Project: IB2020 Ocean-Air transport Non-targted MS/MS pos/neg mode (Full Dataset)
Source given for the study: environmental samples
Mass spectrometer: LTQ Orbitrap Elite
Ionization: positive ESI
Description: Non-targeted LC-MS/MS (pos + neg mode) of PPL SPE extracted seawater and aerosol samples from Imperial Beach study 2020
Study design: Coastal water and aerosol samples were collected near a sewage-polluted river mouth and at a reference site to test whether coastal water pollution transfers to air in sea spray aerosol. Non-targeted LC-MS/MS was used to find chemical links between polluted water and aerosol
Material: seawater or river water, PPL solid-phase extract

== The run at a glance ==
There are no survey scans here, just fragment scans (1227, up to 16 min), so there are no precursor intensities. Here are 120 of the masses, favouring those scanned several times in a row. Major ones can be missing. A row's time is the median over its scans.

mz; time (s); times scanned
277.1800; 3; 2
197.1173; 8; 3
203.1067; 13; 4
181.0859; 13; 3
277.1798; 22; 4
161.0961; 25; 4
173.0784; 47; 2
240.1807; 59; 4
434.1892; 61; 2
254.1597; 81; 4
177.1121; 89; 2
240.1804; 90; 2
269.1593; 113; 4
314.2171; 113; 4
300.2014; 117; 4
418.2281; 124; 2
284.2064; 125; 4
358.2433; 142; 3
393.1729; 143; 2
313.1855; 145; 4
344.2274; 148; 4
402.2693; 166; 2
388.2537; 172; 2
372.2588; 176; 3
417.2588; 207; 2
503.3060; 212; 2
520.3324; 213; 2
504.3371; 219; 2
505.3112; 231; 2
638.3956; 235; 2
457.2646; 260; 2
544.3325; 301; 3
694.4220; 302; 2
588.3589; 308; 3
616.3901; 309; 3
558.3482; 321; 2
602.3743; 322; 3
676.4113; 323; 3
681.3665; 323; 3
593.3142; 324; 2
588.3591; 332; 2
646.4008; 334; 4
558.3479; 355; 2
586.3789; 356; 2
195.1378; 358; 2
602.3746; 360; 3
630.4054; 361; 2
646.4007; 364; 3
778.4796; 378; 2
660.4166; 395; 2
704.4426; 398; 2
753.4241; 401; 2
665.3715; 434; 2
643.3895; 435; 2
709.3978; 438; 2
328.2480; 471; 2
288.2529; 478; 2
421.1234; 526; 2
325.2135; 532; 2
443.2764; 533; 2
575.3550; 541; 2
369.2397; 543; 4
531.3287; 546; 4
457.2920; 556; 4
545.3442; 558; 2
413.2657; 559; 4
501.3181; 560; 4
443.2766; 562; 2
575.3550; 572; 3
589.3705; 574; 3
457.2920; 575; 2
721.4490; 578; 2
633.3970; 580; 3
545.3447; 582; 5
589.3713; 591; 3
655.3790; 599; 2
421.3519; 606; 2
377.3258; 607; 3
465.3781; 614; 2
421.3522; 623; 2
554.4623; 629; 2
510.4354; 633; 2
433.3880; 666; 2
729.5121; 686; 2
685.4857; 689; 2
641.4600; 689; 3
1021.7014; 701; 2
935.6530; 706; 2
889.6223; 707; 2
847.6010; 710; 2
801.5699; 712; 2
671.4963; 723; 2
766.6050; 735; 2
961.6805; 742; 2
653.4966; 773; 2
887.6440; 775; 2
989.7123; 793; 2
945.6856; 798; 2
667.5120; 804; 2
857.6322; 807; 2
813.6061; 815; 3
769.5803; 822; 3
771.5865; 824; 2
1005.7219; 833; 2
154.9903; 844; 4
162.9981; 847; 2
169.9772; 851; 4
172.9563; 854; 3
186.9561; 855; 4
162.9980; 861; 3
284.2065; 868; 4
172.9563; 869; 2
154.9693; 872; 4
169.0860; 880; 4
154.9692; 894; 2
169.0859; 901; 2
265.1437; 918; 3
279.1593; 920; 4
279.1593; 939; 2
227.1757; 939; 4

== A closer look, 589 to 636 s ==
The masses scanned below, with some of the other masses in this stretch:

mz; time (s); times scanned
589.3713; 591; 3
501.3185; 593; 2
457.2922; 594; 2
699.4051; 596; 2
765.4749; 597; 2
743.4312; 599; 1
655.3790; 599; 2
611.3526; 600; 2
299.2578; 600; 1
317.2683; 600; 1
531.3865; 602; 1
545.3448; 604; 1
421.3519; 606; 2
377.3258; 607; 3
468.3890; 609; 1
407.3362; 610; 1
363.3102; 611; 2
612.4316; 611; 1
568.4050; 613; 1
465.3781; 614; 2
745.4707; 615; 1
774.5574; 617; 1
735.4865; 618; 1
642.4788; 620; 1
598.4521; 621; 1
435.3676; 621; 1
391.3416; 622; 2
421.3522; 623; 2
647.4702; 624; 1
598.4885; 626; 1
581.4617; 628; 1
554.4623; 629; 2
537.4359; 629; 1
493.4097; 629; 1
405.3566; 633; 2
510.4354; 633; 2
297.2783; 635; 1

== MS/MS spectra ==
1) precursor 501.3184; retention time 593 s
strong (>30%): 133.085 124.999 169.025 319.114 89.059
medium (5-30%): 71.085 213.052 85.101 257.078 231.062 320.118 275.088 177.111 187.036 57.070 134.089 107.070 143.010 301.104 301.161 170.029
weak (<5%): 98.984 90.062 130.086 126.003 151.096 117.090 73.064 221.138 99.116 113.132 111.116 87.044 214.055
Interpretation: Tentatively CCCCCCCCCCCCCOCCOCCOCCOCCOCCOP(=O)(O)O or a related isomer (C23H49O9P, [M+H]+). (p = 0.51). Class: Organic phosphoric acids and derivatives.
Structure candidates for C23H49O9P [M+H]+, most likely first: CCCCCCCCCCCCCOCCOCCOCCOCCOCCOP(=O)(O)O (0.21) | not listed (0.79)
Peak assignments: 57.070 = C4H9+ | 71.085 = C5H11+ | 85.101 = C6H13+ | 89.059 = C4H9O2+ | 98.984 = H4O4P+ | 107.070 = C4H11O3+ | 124.999 = C2H6O4P+ | 143.010 = C2H8O5P+ | 169.025 = C4H10O5P+ | 177.111 = C8H17O4+ | 187.036 = C4H12O6P+ | 213.052 = C6H14O6P+ | 231.062 = C6H16O7P+ | 257.078 = C8H18O7P+ | 275.088 = C8H20O8P+ | 301.104 = C10H22O8P+ | 319.114 = C10H24O9P+

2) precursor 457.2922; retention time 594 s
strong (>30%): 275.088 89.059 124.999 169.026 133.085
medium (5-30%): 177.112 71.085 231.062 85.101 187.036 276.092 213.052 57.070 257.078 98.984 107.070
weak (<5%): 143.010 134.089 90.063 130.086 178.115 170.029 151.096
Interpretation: Tentatively CCCCCCCCCCCCCOCCOCCOCCOCCOP(=O)(O)O or a related isomer (C21H45O8P, [M+H]+). (p = 0.51). Class: Organic phosphoric acids and derivatives.
Structure candidates for C21H45O8P [M+H]+, most likely first: CCCCCCCCCCCCCOCCOCCOCCOCCOP(=O)(O)O (0.32) | CC(C)CCCCCCCCCCOCCOCCOCCOCCOP(=O)(O)O (in silico) (0.03) | not listed (0.65)
Peak assignments: 57.070 = C4H9+ | 71.085 = C5H11+ | 85.101 = C6H13+ | 89.059 = C4H9O2+ | 98.984 = H4O4P+ | 107.070 = C4H11O3+ | 124.999 = C2H6O4P+ | 143.010 = C2H8O5P+ | 169.026 = C4H10O5P+ | 177.112 = C8H17O4+ | 187.036 = C4H12O6P+ | 213.052 = C6H14O6P+ | 231.062 = C6H16O7P+ | 257.078 = C8H18O7P+ | 275.088 = C8H20O8P+

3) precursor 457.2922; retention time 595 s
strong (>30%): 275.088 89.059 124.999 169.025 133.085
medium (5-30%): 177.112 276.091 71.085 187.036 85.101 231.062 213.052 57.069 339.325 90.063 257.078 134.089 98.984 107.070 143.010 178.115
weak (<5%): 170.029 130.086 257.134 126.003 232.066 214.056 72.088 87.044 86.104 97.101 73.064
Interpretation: Tentatively CCCCCCCCCCCCCOCCOCCOCCOCCOP(=O)(O)O or a related isomer (C21H45O8P, [M+H]+). (p = 0.51). Class: Organic phosphoric acids and derivatives.
Structure candidates for C21H45O8P [M+H]+, most likely first: CCCCCCCCCCCCCOCCOCCOCCOCCOP(=O)(O)O (0.32) | CC(C)CCCCCCCCCCOCCOCCOCCOCCOP(=O)(O)O (in silico) (0.03) | not listed (0.65)
Peak assignments: 57.069 = C4H9+ | 71.085 = C5H11+ | 85.101 = C6H13+ | 89.059 = C4H9O2+ | 98.984 = H4O4P+ | 107.070 = C4H11O3+ | 124.999 = C2H6O4P+ | 143.010 = C2H8O5P+ | 169.025 = C4H10O5P+ | 177.112 = C8H17O4+ | 187.036 = C4H12O6P+ | 213.052 = C6H14O6P+ | 231.062 = C6H16O7P+ | 257.078 = C8H18O7P+ | 275.088 = C8H20O8P+

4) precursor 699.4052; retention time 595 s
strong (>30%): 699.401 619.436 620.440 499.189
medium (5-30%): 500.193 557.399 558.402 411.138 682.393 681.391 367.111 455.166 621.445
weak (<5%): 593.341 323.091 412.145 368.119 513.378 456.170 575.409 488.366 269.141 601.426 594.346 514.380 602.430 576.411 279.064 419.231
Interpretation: Tentatively CCCCCCCCCCCCCOCCOCCOCCOCCOCCOCCOCCOCCOCCOP(=O)(O)O or a related isomer (C31H65O13P, [M+Na]+). (p = 0.54).
Peak assignments: 411.138 = C14H29NaO10P+ | 499.189 = C18H37NaO12P+ | 557.399 = C29H58NaO8+ | 619.436 = C31H64NaO10+ loss of HPO3 | 681.391 = C31H63NaO12P+ loss of H2O | 699.401 = C31H65NaO13P+ (precursor)

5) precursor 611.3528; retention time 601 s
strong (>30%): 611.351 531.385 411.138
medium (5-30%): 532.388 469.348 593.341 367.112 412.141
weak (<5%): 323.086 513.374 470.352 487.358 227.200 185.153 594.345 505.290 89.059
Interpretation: Ion formula probably C27H57NaO11P+. (p = 0.60).
Structure candidates for C27H57O11P [M+Na]+, most likely first: CCCCCCCCCCCCCOCCOCCOCCOCCOCCOCCOCCOP(=O)(O)O (in silico) (0.14) | not listed (0.86)
Peak assignments: 323.086 = C10H21NaO8P+ | 367.112 = C12H25NaO9P+ | 411.138 = C14H29NaO10P+ | 469.348 = C25H50NaO6+ | 531.385 = C27H56NaO8+ loss of HPO3 | 593.341 = C27H55NaO10P+ loss of H2O | 611.351 = C27H57NaO11P+ (precursor)

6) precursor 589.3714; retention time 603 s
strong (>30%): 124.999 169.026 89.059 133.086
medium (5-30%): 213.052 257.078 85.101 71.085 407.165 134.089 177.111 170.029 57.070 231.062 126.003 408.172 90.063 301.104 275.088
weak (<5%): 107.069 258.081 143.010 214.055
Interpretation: Ion C27H58O11P+, likely [M+H]+ of C27H57O11P; structure open. (p = 0.79). Class: Organic phosphoric acids and derivatives.
Structure candidates for C27H57O11P [M+H]+, most likely first: CCCCCCCCCCCCCOCCOCCOCCOCCOCCOCCOCCOP(=O)(O)O (in silico) (0.06) | CC(C)CCCCCCCCCCOCCOCCOCCOCCOCCOCCOCCOP(=O)(O)O (in silico) (0.04) | not listed (0.90)
Peak assignments: 57.070 = C4H9+ | 71.085 = C5H11+ | 85.101 = C6H13+ | 89.059 = C4H9O2+ | 107.069 = C4H11O3+ | 124.999 = C2H6O4P+ | 169.026 = C4H10O5P+ | 177.111 = C8H17O4+ | 213.052 = C6H14O6P+ | 231.062 = C6H16O7P+ | 257.078 = C8H18O7P+ | 275.088 = C8H20O8P+ | 301.104 = C10H22O8P+ | 407.165 = C14H32O11P+

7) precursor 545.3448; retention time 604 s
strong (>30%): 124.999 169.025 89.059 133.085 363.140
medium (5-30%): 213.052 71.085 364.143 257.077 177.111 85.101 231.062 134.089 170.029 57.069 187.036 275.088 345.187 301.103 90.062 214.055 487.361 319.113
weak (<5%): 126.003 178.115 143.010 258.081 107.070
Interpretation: Tentatively CCCCCCCCCCCCCOCCOCCOCCOCCOCCOCCOP(=O)(O)O or a related isomer (C25H53O10P, [M+H]+). (p = 0.50). Class: Organic phosphoric acids and derivatives.
Structure candidates for C25H53O10P [M+H]+, most likely first: CCCCCCCCCCCCCOCCOCCOCCOCCOCCOCCOP(=O)(O)O (0.18) | CC(C)CCCCCCCCCCOCCOCCOCCOCCOCCOCCOP(=O)(O)O (0.08) | not listed (0.74)
Peak assignments: 57.069 = C4H9+ | 71.085 = C5H11+ | 85.101 = C6H13+ | 89.059 = C4H9O2+ | 124.999 = C2H6O4P+ | 143.010 = C2H8O5P+ | 169.025 = C4H10O5P+ | 177.111 = C8H17O4+ | 187.036 = C4H12O6P+ | 213.052 = C6H14O6P+ | 231.062 = C6H16O7P+ | 257.077 = C8H18O7P+ | 275.088 = C8H20O8P+ | 301.103 = C10H22O8P+ | 319.113 = C10H24O9P+ | 363.140 = C12H28O10P+

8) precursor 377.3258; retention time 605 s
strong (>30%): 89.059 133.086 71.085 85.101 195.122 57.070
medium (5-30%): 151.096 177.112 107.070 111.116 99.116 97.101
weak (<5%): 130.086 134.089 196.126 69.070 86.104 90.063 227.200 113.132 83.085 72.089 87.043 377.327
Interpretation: Tentatively 2-[2-[2-(2-tridecoxyethoxy)ethoxy]ethoxy]ethanol, CCCCCCCCCCCCCOCCOCCOCCOCCO or a related isomer (C21H44O5, [M+H]+). (p = 0.58).
Peak assignments: 57.070 = C4H9+ | 71.085 = C5H11+ | 85.101 = C6H13+ | 97.101 = C7H13+ | 99.116 = C7H15+ | 107.070 = C4H11O3+ | 111.116 = C8H15+ | 151.096 = C6H15O4+ | 195.122 = C8H19O5+ | 377.327 = C21H45O5+ (precursor)

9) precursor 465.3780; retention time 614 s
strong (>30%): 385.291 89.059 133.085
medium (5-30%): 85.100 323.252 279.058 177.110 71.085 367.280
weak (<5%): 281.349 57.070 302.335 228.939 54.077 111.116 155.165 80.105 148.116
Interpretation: Composition C25H53O7+; not identified further. A better scan would help confirm this.

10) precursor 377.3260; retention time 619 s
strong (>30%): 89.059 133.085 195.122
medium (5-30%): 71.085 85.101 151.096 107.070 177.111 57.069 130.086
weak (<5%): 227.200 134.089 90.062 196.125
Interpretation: Tentatively 2-[2-[2-(2-tridecoxyethoxy)ethoxy]ethoxy]ethanol, CCCCCCCCCCCCCOCCOCCOCCOCCO or a related isomer (C21H44O5, [M+H]+). (p = 0.58).
Peak assignments: 57.069 = C4H9+ | 71.085 = C5H11+ | 85.101 = C6H13+ | 107.070 = C4H11O3+ | 151.096 = C6H15O4+ | 195.122 = C8H19O5+

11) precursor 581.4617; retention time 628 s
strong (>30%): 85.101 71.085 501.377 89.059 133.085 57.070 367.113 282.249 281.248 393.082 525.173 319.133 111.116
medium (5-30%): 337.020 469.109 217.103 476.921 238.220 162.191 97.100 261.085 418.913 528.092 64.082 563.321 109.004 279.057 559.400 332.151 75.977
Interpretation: Ion formula probably C31H65O9+. (p = 0.61).
Structure candidates for C31H64O9 [M+H]+, most likely first: CCCCCCCCCCCCCCCOCCOCCOCCOCCOCCOCCOCCOCCO (0.17) | CCCCCCCCCCCCCOCC(C)OCC(C)OCCOCCOCCOCCOCCOCCO (0.10) | CCCCCCCCCCCCOCC(C)OCC(C)OCC(C)OCCOCCOCCOCCOCCO (0.06) | not listed (0.67)
Peak assignments: 57.070 = C4H9+ | 71.085 = C5H11+ | 85.101 = C6H13+ | 97.100 = C7H13+ | 111.116 = C8H15+ | 501.377 = C28H53O7+

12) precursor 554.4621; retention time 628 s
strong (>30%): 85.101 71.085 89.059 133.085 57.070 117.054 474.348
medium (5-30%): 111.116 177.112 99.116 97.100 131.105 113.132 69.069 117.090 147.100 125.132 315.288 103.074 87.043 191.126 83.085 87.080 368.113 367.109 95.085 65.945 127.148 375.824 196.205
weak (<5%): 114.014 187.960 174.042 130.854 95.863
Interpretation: Tentatively CCCCCCCCCCCCCCCOCCOCCOCCOCCOCCOCCOCCO or a related isomer (C29H60O8, [M+NH4]+). (p = 0.59).
Peak assignments: 57.070 = C4H9+ | 69.069 = C5H9+ | 71.085 = C5H11+ | 83.085 = C6H11+ | 85.101 = C6H13+ | 87.043 = C4H7O2+ | 87.080 = C5H11O+ | 95.085 = C7H11+ | 97.100 = C7H13+ | 99.116 = C7H15+ | 103.074 = C5H11O2+ | 111.116 = C8H15+ | 113.132 = C8H17+ | 117.054 = C5H9O3+ | 117.090 = C6H13O2+ | 125.132 = C9H17+ | 127.148 = C9H19+ | 131.105 = C7H15O2+ | 147.100 = C7H15O3+ | 191.126 = C9H19O4+ | 196.205 = C13H26N+

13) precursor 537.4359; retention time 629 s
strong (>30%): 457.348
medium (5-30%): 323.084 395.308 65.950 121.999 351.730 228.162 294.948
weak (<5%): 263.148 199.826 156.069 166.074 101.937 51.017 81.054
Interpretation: Composition C29H61O8+; not identified further. A better scan would help confirm this.

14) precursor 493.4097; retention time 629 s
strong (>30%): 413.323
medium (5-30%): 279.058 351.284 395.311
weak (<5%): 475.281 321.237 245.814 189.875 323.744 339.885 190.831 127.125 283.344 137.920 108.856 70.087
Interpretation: Composition C27H57O7+; not identified further. Another ion of the same compound would help confirm this.

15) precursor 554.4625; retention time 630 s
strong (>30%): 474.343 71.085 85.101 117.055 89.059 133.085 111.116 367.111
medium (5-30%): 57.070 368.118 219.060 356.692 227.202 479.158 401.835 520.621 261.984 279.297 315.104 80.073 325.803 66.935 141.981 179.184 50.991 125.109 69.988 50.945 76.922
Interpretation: Composition C29H64NO8+; not identified further. A better scan would help confirm this.

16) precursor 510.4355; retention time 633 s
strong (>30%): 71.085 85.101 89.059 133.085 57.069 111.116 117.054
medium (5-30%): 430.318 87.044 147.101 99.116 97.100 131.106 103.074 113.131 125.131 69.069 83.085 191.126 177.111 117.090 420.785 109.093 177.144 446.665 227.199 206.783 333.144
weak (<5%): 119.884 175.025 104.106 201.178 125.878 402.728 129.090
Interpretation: Tentatively CCCCCCCCCCCCCCCOCCOCCOCCOCCOCCOCCO or a related isomer (C27H56O7, [M+NH4]+). (p = 0.51). Class: Organooxygen compounds.
Structure candidates for C27H56O7 [M+NH4]+, most likely first: CCCCCCCCCCCCCCCOCCOCCOCCOCCOCCOCCO (0.10) | CCCCCCCCCCCCCCOCCOCCOCCOCCOCCOCCOC (in silico) (0.03) | CCCCCCCCCCCCCOCC(C)OCC(C)OCCOCCOCCOCCO (0.03) | not listed (0.84)
Peak assignments: 57.069 = C4H9+ | 69.069 = C5H9+ | 71.085 = C5H11+ | 83.085 = C6H11+ | 85.101 = C6H13+ | 87.044 = C4H7O2+ | 97.100 = C7H13+ | 99.116 = C7H15+ | 103.074 = C5H11O2+ | 111.116 = C8H15+ | 113.131 = C8H17+ | 117.054 = C5H9O3+ | 117.090 = C6H13O2+ | 125.131 = C9H17+ | 129.090 = C7H13O2+ | 131.106 = C7H15O2+ | 147.101 = C7H15O3+ | 191.126 = C9H19O4+ | 227.199 = C14H27O2+

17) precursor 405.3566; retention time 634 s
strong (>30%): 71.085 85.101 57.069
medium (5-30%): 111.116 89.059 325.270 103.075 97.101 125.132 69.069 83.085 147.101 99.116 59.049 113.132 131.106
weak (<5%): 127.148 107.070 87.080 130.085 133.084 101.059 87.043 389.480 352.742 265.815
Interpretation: Ion C23H49O5+, likely [M+H]+ of C23H48O5; structure open. (p = 0.79).
Peak assignments: 57.069 = C4H9+ | 59.049 = C3H7O+ | 69.069 = C5H9+ | 71.085 = C5H11+ | 83.085 = C6H11+ | 85.101 = C6H13+ | 97.101 = C7H13+ | 99.116 = C7H15+ | 103.075 = C5H11O2+ | 111.116 = C8H15+ | 113.132 = C8H17+ | 125.132 = C9H17+ | 131.106 = C7H15O2+ | 147.101 = C7H15O3+

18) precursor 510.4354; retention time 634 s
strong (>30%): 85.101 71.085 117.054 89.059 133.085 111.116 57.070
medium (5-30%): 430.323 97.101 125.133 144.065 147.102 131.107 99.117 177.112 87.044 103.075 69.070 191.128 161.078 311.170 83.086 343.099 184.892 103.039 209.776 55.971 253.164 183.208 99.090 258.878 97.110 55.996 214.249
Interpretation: Tentatively CCCCCCCCCCCCCCCOCCOCCOCCOCCOCCOCCO or a related isomer (C27H56O7, [M+NH4]+). (p = 0.51). Class: Organooxygen compounds.
Structure candidates for C27H56O7 [M+NH4]+, most likely first: CCCCCCCCCCCCCCCOCCOCCOCCOCCOCCOCCO (0.10) | CCCCCCCCCCCCCCOCCOCCOCCOCCOCCOCCOC (in silico) (0.03) | CCCCCCCCCCCCCOCC(C)OCC(C)OCCOCCOCCOCCO (0.03) | not listed (0.84)
Peak assignments: 57.070 = C4H9+ | 69.070 = C5H9+ | 71.085 = C5H11+ | 83.086 = C6H11+ | 85.101 = C6H13+ | 87.044 = C4H7O2+ | 97.101 = C7H13+ | 99.117 = C7H15+ | 103.039 = C4H7O3+ | 103.075 = C5H11O2+ | 111.116 = C8H15+ | 117.054 = C5H9O3+ | 125.133 = C9H17+ | 131.107 = C7H15O2+ | 147.102 = C7H15O3+

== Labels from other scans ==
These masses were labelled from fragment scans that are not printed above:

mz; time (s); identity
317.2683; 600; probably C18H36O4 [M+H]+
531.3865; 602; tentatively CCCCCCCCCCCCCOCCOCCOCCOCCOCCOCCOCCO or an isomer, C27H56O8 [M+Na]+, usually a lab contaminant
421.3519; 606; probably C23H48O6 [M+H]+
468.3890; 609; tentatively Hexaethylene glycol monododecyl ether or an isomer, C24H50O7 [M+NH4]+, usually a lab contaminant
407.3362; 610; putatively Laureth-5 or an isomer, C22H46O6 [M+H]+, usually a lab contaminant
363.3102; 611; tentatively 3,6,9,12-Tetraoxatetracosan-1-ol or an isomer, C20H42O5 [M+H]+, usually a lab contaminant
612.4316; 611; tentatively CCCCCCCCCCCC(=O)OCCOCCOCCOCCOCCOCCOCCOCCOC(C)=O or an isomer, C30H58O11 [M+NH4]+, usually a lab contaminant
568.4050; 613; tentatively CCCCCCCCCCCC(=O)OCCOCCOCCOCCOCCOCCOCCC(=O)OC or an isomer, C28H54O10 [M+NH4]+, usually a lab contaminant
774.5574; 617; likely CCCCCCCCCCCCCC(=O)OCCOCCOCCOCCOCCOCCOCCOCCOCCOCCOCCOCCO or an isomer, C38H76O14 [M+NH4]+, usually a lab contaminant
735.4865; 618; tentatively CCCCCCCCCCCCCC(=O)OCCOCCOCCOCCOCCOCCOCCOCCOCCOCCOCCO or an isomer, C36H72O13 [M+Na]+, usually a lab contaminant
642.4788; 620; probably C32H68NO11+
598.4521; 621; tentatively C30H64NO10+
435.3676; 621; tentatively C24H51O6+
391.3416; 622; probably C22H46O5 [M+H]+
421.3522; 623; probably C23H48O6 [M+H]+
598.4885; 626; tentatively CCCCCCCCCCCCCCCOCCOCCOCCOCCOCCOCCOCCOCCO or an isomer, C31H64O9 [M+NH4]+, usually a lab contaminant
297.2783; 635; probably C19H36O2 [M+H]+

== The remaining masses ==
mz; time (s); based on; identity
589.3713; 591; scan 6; probably C27H57O11P [M+H]+, in a PEG-type series, so probably a contaminant
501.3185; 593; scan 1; tentatively CCCCCCCCCCCCCOCCOCCOCCOCCOCCOP(=O)(O)O or an isomer, C23H49O9P [M+H]+, usually a lab contaminant
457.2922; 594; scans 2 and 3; tentatively CCCCCCCCCCCCCOCCOCCOCCOCCOP(=O)(O)O or an isomer, C21H45O8P [M+H]+, usually a lab contaminant
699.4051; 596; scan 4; tentatively CCCCCCCCCCCCCOCCOCCOCCOCCOCCOCCOCCOCCOCCOP(=O)(O)O or an isomer, C31H65O13P [M+Na]+, usually a lab contaminant
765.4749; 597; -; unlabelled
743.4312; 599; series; probably a PEG-type polymer or detergent, one of a series with steps of C2H4O
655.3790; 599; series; probably a PEG-type polymer or detergent, one of a series with steps of C2H4O
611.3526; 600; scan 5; tentatively C27H57NaO11P+, in a PEG-type series, so probably a contaminant
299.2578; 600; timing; probably [M+H-H2O]+ of the molecule that gives 317.2683 (C18H36O4)
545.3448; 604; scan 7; tentatively CCCCCCCCCCCCCOCCOCCOCCOCCOCCOCCOP(=O)(O)O or an isomer, C25H53O10P [M+H]+, usually a lab contaminant
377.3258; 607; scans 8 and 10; tentatively 2-[2-[2-(2-tridecoxyethoxy)ethoxy]ethoxy]ethanol or an isomer, C21H44O5 [M+H]+, usually a lab contaminant
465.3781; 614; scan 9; probably C25H53O7+
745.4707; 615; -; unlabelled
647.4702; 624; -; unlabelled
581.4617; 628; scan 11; tentatively C31H65O9+
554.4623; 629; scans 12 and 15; tentatively CCCCCCCCCCCCCCCOCCOCCOCCOCCOCCOCCOCCO or an isomer, C29H60O8 [M+NH4]+, usually a lab contaminant
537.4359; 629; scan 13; probably C29H61O8+
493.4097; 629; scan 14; probably C27H57O7+
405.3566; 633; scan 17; probably C23H48O5 [M+H]+
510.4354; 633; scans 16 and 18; tentatively CCCCCCCCCCCCCCCOCCOCCOCCOCCOCCOCCO or an isomer, C27H56O7 [M+NH4]+, usually a lab contaminant

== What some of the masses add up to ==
- At 600 s, 2 masses probably come from one molecule, C18H36O4: 317.2683 [M+H]+ and 299.2578 [M+H-H2O]+.